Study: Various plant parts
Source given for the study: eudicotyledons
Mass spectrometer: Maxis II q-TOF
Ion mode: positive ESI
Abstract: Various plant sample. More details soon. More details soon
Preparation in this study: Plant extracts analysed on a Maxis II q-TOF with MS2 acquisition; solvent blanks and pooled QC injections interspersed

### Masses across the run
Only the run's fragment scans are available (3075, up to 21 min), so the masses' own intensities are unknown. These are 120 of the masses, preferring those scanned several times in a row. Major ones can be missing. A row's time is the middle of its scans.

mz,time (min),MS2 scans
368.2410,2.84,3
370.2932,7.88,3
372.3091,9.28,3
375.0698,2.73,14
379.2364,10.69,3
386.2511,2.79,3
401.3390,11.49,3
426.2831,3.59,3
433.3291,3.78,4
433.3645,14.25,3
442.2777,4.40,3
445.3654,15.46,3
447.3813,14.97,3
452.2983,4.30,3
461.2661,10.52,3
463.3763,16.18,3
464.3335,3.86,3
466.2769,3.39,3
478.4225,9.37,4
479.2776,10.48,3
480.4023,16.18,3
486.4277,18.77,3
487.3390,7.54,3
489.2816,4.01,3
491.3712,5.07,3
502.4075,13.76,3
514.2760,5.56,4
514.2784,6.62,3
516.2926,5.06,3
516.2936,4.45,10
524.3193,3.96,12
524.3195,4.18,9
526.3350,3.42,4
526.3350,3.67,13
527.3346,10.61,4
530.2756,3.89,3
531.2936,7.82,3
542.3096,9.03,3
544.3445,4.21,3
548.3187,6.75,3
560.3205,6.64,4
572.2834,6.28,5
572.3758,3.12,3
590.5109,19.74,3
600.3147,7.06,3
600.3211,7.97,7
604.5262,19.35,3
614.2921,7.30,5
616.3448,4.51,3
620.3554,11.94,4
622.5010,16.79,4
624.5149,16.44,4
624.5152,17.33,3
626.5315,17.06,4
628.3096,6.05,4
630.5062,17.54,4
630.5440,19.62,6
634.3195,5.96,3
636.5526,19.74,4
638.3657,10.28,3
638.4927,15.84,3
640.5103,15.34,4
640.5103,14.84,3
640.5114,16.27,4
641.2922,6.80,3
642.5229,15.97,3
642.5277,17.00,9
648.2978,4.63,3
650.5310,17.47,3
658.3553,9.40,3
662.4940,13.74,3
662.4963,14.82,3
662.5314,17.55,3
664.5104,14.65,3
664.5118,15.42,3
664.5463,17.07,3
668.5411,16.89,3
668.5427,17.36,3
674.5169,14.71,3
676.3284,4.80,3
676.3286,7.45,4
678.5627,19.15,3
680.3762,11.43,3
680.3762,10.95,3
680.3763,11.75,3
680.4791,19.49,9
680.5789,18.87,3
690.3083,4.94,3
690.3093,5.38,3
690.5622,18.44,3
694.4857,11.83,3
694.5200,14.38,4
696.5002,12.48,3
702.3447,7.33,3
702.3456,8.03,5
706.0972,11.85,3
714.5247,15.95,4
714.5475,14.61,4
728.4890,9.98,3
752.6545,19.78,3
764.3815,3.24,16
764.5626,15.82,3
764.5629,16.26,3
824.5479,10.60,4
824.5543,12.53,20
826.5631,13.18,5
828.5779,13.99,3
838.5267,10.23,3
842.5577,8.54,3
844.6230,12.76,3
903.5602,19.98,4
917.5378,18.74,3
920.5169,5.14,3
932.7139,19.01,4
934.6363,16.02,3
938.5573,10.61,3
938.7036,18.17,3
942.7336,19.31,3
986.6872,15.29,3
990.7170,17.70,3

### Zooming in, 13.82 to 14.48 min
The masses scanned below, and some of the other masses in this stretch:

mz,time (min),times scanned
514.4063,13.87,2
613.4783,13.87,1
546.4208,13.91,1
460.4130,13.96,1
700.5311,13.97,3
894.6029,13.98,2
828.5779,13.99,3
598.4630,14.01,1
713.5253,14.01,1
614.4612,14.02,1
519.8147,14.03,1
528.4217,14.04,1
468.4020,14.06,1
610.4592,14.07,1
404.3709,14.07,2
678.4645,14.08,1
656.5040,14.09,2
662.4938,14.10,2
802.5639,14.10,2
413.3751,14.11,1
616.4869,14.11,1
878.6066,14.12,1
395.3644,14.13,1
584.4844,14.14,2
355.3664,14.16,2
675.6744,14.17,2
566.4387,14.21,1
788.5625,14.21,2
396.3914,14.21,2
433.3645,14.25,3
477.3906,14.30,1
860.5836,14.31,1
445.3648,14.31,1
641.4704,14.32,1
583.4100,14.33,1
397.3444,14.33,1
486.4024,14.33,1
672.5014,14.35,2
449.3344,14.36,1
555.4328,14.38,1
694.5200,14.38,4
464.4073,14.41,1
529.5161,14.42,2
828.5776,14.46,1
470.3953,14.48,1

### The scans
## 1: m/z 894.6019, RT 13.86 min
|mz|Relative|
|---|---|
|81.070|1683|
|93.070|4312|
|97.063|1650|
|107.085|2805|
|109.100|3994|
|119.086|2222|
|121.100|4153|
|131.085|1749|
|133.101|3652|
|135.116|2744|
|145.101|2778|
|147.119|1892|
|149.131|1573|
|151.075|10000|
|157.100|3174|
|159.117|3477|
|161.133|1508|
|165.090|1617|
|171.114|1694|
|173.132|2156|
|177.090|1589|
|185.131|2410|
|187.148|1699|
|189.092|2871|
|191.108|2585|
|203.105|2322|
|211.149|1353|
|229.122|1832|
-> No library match. No formula scored well. By mass alone: 173.132 C13H17+, 157.100 C12H13+, 149.131 C11H17+, 131.085 C10H11+, 119.086 C9H11+, 109.100 C8H13+, 107.085 C8H11+, 93.070 C7H9+, 81.070 C6H9+.

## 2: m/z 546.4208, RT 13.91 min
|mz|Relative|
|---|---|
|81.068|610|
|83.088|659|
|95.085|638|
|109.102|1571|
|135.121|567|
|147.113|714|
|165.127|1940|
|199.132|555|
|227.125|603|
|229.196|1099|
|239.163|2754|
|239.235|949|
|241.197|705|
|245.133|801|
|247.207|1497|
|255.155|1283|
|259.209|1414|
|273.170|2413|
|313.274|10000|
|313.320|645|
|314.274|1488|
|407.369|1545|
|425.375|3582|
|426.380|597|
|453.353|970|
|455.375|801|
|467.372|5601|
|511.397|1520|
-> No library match. No formula scored well. By mass alone: 109.102 C8H13+, 95.085 C7H11+.

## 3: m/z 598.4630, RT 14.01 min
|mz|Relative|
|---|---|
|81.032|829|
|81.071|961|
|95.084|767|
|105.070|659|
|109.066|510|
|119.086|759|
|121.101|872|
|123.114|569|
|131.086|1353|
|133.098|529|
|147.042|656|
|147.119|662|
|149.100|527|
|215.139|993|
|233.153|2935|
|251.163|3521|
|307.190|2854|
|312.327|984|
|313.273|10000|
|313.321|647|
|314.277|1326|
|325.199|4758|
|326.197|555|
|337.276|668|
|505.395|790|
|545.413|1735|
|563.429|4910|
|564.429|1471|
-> Ion formula probably C34H64NO7+.
Peaks: 563.429 C34H59O6+ (H2O + NH3 lost); 326.197 C17H28NO5+; 325.199 C18H29O5+; 313.273 C19H37O3+; 307.190 C18H27O4+; 251.163 C15H23O3+; 233.153 C15H21O2+; 105.070 C8H9+

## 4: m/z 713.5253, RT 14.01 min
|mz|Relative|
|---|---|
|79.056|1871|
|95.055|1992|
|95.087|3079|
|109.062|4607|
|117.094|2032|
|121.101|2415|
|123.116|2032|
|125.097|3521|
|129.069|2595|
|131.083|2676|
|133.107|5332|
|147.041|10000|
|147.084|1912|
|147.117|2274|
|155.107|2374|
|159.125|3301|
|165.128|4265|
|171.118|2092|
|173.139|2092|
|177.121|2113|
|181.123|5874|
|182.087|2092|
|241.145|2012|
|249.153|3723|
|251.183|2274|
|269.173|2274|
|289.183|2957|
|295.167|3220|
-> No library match. No formula scored well. By mass alone: 155.107 C9H15O2+, 129.069 C10H9+, 123.116 C9H15+.

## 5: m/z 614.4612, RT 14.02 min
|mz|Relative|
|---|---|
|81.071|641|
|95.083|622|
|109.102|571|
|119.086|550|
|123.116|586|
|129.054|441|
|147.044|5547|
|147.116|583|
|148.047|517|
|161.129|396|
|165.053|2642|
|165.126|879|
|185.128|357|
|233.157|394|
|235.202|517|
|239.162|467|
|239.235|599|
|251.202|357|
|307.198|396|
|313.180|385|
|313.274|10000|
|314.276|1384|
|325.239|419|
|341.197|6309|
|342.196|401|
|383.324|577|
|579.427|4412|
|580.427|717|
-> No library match. No formula scored well. Neutral losses: H2O + NH3 to 579.427. By mass alone: 123.116 C9H15+, 119.086 C9H11+, 109.102 C8H13+.

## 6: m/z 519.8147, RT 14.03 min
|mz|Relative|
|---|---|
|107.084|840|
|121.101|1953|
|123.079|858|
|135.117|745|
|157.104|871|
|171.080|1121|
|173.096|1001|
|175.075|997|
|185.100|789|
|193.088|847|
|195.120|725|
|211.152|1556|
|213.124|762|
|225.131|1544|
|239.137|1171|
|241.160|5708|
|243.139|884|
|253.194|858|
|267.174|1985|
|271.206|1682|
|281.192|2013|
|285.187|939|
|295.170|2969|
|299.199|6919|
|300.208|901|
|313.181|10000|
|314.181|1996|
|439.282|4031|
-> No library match. No formula scored well.

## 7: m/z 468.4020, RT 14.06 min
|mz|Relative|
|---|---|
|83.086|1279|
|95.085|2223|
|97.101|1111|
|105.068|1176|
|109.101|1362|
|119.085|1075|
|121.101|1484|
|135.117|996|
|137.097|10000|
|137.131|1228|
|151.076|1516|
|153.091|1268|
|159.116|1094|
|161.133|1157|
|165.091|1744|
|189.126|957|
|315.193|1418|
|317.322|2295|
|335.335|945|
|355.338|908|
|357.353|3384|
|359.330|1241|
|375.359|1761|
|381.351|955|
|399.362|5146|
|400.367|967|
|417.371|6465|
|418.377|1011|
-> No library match. Candidate ion formulas, none certain: C28H54NO4+ 0.70. Under C28H54NO4+: assigned product ions: 375.359 C26H47O+, 359.330 C25H43O+, 189.126 C13H17O+, 165.091 C10H13O2+, 153.091 C9H13O2+, 151.076 C9H11O2+, 137.097 C9H13O+, 119.085 C9H11+, 109.101 C8H13+, 97.101 C7H13+, 95.085 C7H11+, 83.086 C6H11+.

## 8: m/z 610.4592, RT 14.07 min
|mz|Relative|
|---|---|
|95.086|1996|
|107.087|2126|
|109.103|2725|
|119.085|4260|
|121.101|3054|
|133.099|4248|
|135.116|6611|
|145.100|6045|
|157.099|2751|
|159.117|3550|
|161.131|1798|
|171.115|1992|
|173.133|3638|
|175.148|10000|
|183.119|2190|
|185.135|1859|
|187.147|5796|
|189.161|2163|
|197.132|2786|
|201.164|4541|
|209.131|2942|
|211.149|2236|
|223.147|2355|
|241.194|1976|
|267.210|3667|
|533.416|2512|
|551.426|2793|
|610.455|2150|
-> Ion formula probably C42H60NO2+.
Peaks: 610.455 precursor; 551.426 C40H55O+ (C2H5NO lost); 533.416 C40H53+ (C2H7NO2 lost); 267.210 C20H27+; 241.194 C18H25+; 223.147 C17H19+; 209.131 C16H17+; 201.164 C15H21+; 197.132 C15H17+; 187.147 C14H19+; 175.148 C13H19+; 173.133 C13H17+; 119.085 C9H11+

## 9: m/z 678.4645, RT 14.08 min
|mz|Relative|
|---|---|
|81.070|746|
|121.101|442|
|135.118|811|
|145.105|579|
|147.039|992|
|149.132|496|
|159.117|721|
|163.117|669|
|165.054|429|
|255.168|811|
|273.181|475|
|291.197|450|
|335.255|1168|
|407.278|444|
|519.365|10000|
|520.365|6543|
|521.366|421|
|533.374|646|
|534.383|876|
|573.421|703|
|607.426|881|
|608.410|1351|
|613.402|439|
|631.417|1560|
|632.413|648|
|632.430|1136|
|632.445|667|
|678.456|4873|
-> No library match. No formula scored well. By mass alone: 81.070 C6H9+.

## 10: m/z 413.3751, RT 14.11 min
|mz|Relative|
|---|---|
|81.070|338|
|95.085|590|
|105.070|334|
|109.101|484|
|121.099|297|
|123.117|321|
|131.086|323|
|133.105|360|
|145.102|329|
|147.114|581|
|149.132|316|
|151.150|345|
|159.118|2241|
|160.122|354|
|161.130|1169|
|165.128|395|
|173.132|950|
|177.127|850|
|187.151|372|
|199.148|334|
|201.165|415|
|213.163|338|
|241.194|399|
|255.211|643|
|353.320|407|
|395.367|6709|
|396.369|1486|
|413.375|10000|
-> The ion is C29H49O+.
Peaks: 413.375 precursor; 395.367 C29H47+ (H2O lost); 353.320 C26H41+ (C3H8O lost); 255.211 C19H27+ (C10H22O lost); 241.194 C18H25+ (C11H24O lost); 213.163 C16H21+; 199.148 C15H19+; 177.127 C12H17O+; 173.132 C13H17+; 165.128 C11H17O+; 149.132 C11H17+; 131.086 C10H11+; 123.117 C9H15+; 109.101 C8H13+; 105.070 C8H9+; 95.085 C7H11+; 81.070 C6H9+

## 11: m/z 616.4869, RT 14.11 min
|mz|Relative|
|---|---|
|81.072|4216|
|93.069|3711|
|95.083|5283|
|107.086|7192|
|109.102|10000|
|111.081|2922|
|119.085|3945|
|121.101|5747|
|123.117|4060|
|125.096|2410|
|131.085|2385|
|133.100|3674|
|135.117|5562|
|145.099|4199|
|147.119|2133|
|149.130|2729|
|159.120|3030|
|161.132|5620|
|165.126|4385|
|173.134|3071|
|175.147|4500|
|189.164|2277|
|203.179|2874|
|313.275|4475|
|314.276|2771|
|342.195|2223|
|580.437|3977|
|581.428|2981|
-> Ion formula probably C38H66NO5+.
Peaks: 313.275 C22H35N+•; 203.179 C15H23+; 189.164 C14H21+; 175.147 C13H19+; 131.085 C10H11+; 125.096 C8H13O+; 123.117 C9H15+; 119.085 C9H11+; 111.081 C7H11O+; 109.102 C8H13+; 107.086 C8H11+; 93.069 C7H9+

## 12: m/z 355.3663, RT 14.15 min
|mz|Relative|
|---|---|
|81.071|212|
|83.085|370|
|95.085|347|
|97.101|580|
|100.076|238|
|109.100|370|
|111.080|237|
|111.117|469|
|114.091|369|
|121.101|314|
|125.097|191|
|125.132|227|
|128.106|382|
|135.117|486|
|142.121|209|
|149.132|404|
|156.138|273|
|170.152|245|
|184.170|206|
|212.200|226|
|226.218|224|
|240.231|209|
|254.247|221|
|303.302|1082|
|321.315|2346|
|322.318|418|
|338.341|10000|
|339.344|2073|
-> Ion formula probably C22H47N2O+.
Peaks: 338.341 C22H44NO+ (NH3 lost); 149.132 C11H17+; 111.117 C8H15+; 97.101 C7H13+

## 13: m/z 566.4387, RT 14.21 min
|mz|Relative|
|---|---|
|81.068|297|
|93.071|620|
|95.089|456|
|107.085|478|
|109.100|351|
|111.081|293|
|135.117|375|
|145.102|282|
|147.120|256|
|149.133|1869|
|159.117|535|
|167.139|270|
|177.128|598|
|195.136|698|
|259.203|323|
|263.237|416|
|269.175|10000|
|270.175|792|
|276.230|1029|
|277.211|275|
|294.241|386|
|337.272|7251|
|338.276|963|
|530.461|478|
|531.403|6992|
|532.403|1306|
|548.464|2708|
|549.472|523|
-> Ion formula probably C33H60NO6+.
Peaks: 531.403 C33H55O5+ (H2O + NH3 lost); 337.272 C21H37O3+; 276.230 C18H30NO+; 269.175 C15H25O4+; 263.237 C18H31O+; 177.128 C12H17O+; 149.133 C11H17+; 107.085 C8H11+

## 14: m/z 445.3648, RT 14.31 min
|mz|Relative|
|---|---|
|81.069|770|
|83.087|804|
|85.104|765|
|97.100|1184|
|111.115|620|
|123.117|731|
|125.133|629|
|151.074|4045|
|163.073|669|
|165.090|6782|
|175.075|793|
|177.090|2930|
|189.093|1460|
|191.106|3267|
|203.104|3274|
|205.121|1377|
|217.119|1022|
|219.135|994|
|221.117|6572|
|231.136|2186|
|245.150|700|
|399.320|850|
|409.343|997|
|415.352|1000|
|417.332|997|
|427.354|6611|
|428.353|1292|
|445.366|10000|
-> The ion is C29H49O3+.
Peaks: 445.366 precursor; 427.354 C29H47O2+ (H2O lost); 221.117 C13H17O3+; 205.121 C13H17O2+; 191.106 C12H15O2+; 177.090 C11H13O2+; 175.075 C11H11O2+; 165.090 C10H13O2+; 151.074 C9H11O2+; 125.133 C9H17+; 123.117 C9H15+; 97.100 C7H13+; 81.069 C6H9+

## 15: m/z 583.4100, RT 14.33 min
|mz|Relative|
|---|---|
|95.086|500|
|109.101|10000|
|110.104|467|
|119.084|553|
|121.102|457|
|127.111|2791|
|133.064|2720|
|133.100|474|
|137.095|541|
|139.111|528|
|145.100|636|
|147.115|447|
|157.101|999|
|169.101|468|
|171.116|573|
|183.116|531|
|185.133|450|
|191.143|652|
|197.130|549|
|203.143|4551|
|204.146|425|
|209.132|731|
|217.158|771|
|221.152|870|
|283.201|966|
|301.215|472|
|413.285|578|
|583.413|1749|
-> Ion C40H55O3+, likely [M+H]+ of C40H54O3; structure open. Class: Prenol lipids.
Chance of each structure for C40H54O3 [M+H]+: CC(C#CC1=C(C)CC(O)CC1(C)C)=CC=CC(C)=CC=CC=C(C)C=CC=C(C)C=CC(=O)C1(C)CC(O)CC1(C)C (in silico) 0.10; CC(C=CC=C(C)C=CC1=C(C)C(=O)CCC1(C)C)=CC=CC=C(C)C=CC=C(C)C=CC1C(C)C(=O)C(O)CC1(C)C 0.06; other 0.84
Peaks: 583.413 precursor; 413.285 C30H37O+ (C10H18O2 lost); 301.215 C20H29O2+; 221.152 C14H21O2+; 217.158 C15H21O+; 209.132 C16H17+; 203.143 C14H19O+; 191.143 C13H19O+; 183.116 C14H15+; 171.116 C13H15+; 169.101 C13H13+; 157.101 C12H13+; 139.111 C9H15O+; 133.064 C9H9O+; 127.111 C8H15O+; 109.101 C8H13+; 95.086 C7H11+

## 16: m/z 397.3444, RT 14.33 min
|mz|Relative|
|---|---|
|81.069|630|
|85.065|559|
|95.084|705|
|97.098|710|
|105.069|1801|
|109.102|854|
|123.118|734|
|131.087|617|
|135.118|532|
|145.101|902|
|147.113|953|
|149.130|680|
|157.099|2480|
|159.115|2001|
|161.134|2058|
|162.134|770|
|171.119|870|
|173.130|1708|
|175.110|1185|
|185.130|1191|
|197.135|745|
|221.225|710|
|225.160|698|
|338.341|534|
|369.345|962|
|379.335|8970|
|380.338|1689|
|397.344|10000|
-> The ion is C28H45O+. This scan alone may not settle the call.
Chance of each structure for C28H44O [M+H]+: Ergosterol, CC(C)C(C)C=CC(C)C1CCC2C3=CC=C4CC(O)CCC4(C)C3CCC21C 0.08; CC1=C(C=CC2=CCCC3(C)C2CCC3C(C)C=CC(C)C(C)C)CC(O)CC1 0.07; CC(C)C(C)C=CC(C)C1CCC2C3=CCC4CCCC(=O)C4(C)C3CCC21C 0.06; CC(C)=C(C)CCC(C)C1CCC2C3=CC=C4CCCC(O)C4(C)C3CCC21C 0.04; other 0.75
Peaks: 397.344 precursor; 379.335 C28H43+ (H2O lost); 221.225 C16H29+ (C12H16O lost); 109.102 C8H13+; 105.069 C8H9+; 85.065 C5H9O+; 81.069 C6H9+

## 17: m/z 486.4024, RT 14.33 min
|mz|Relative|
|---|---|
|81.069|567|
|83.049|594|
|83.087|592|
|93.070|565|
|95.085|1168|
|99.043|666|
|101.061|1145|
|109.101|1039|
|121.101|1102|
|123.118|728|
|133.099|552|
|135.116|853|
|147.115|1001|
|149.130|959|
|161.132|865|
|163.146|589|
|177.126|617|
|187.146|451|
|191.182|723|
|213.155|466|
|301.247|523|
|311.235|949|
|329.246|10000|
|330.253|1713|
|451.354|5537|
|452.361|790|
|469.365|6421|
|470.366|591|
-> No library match. Candidate ion formulas, none certain: C30H52N3O2+ 0.30. By mass alone: 109.101 C8H13+, 95.085 C7H11+, 93.070 C7H9+, 83.049 C5H7O+, 81.069 C6H9+.

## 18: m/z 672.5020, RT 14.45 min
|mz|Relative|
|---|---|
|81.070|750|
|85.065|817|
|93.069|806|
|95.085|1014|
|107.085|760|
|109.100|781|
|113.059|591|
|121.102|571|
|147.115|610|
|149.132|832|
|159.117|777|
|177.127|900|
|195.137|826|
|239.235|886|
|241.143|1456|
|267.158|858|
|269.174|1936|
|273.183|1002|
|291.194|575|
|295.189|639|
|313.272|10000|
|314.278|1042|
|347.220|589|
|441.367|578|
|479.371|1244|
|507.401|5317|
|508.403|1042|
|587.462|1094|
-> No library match. Candidate ion formulas, none certain: C37H70NO9+ 0.31. By mass alone: 149.132 C11H17+, 109.100 C8H13+, 107.085 C8H11+, 95.085 C7H11+, 93.069 C7H9+, 81.070 C6H9+.

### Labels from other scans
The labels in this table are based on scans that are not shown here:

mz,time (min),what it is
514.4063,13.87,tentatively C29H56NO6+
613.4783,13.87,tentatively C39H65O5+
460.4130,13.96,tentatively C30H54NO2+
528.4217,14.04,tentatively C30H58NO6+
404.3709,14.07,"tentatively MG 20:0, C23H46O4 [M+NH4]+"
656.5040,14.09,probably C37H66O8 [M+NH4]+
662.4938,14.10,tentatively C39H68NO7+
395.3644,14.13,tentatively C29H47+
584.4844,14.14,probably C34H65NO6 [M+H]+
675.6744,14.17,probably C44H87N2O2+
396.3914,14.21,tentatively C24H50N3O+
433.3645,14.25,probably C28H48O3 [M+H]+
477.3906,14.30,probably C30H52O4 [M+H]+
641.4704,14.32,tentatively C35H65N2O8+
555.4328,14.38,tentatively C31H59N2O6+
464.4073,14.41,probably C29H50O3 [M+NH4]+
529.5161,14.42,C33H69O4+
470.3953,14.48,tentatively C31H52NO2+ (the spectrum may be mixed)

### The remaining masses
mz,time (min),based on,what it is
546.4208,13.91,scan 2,unknown
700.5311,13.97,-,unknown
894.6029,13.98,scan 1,unknown
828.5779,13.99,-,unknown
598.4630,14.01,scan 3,tentatively C34H64NO7+
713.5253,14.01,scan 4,unknown
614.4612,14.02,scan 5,unknown
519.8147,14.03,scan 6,unknown
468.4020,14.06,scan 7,unknown
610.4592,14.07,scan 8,tentatively C42H60NO2+
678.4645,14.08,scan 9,unknown
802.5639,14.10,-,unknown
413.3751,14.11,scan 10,C29H49O+
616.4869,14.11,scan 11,tentatively C38H66NO5+
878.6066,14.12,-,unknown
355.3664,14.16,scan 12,tentatively C22H47N2O+
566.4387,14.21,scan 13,tentatively C33H60NO6+
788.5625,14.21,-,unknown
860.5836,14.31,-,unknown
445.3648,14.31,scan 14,C29H49O3+
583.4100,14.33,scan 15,probably C40H54O3 [M+H]+
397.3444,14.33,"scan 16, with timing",probably [M+H-2H2O]+ of the molecule that gives 433.3645 (C28H48O3)
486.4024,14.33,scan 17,unknown
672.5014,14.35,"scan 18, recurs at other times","unknown (perhaps background, or a peak's tail)"
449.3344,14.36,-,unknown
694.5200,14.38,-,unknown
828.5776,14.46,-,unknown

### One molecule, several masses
- At 14.25 min, 2 masses probably come from one molecule, C28H48O3: 433.3645 [M+H]+ and 397.3444 [M+H-2H2O]+.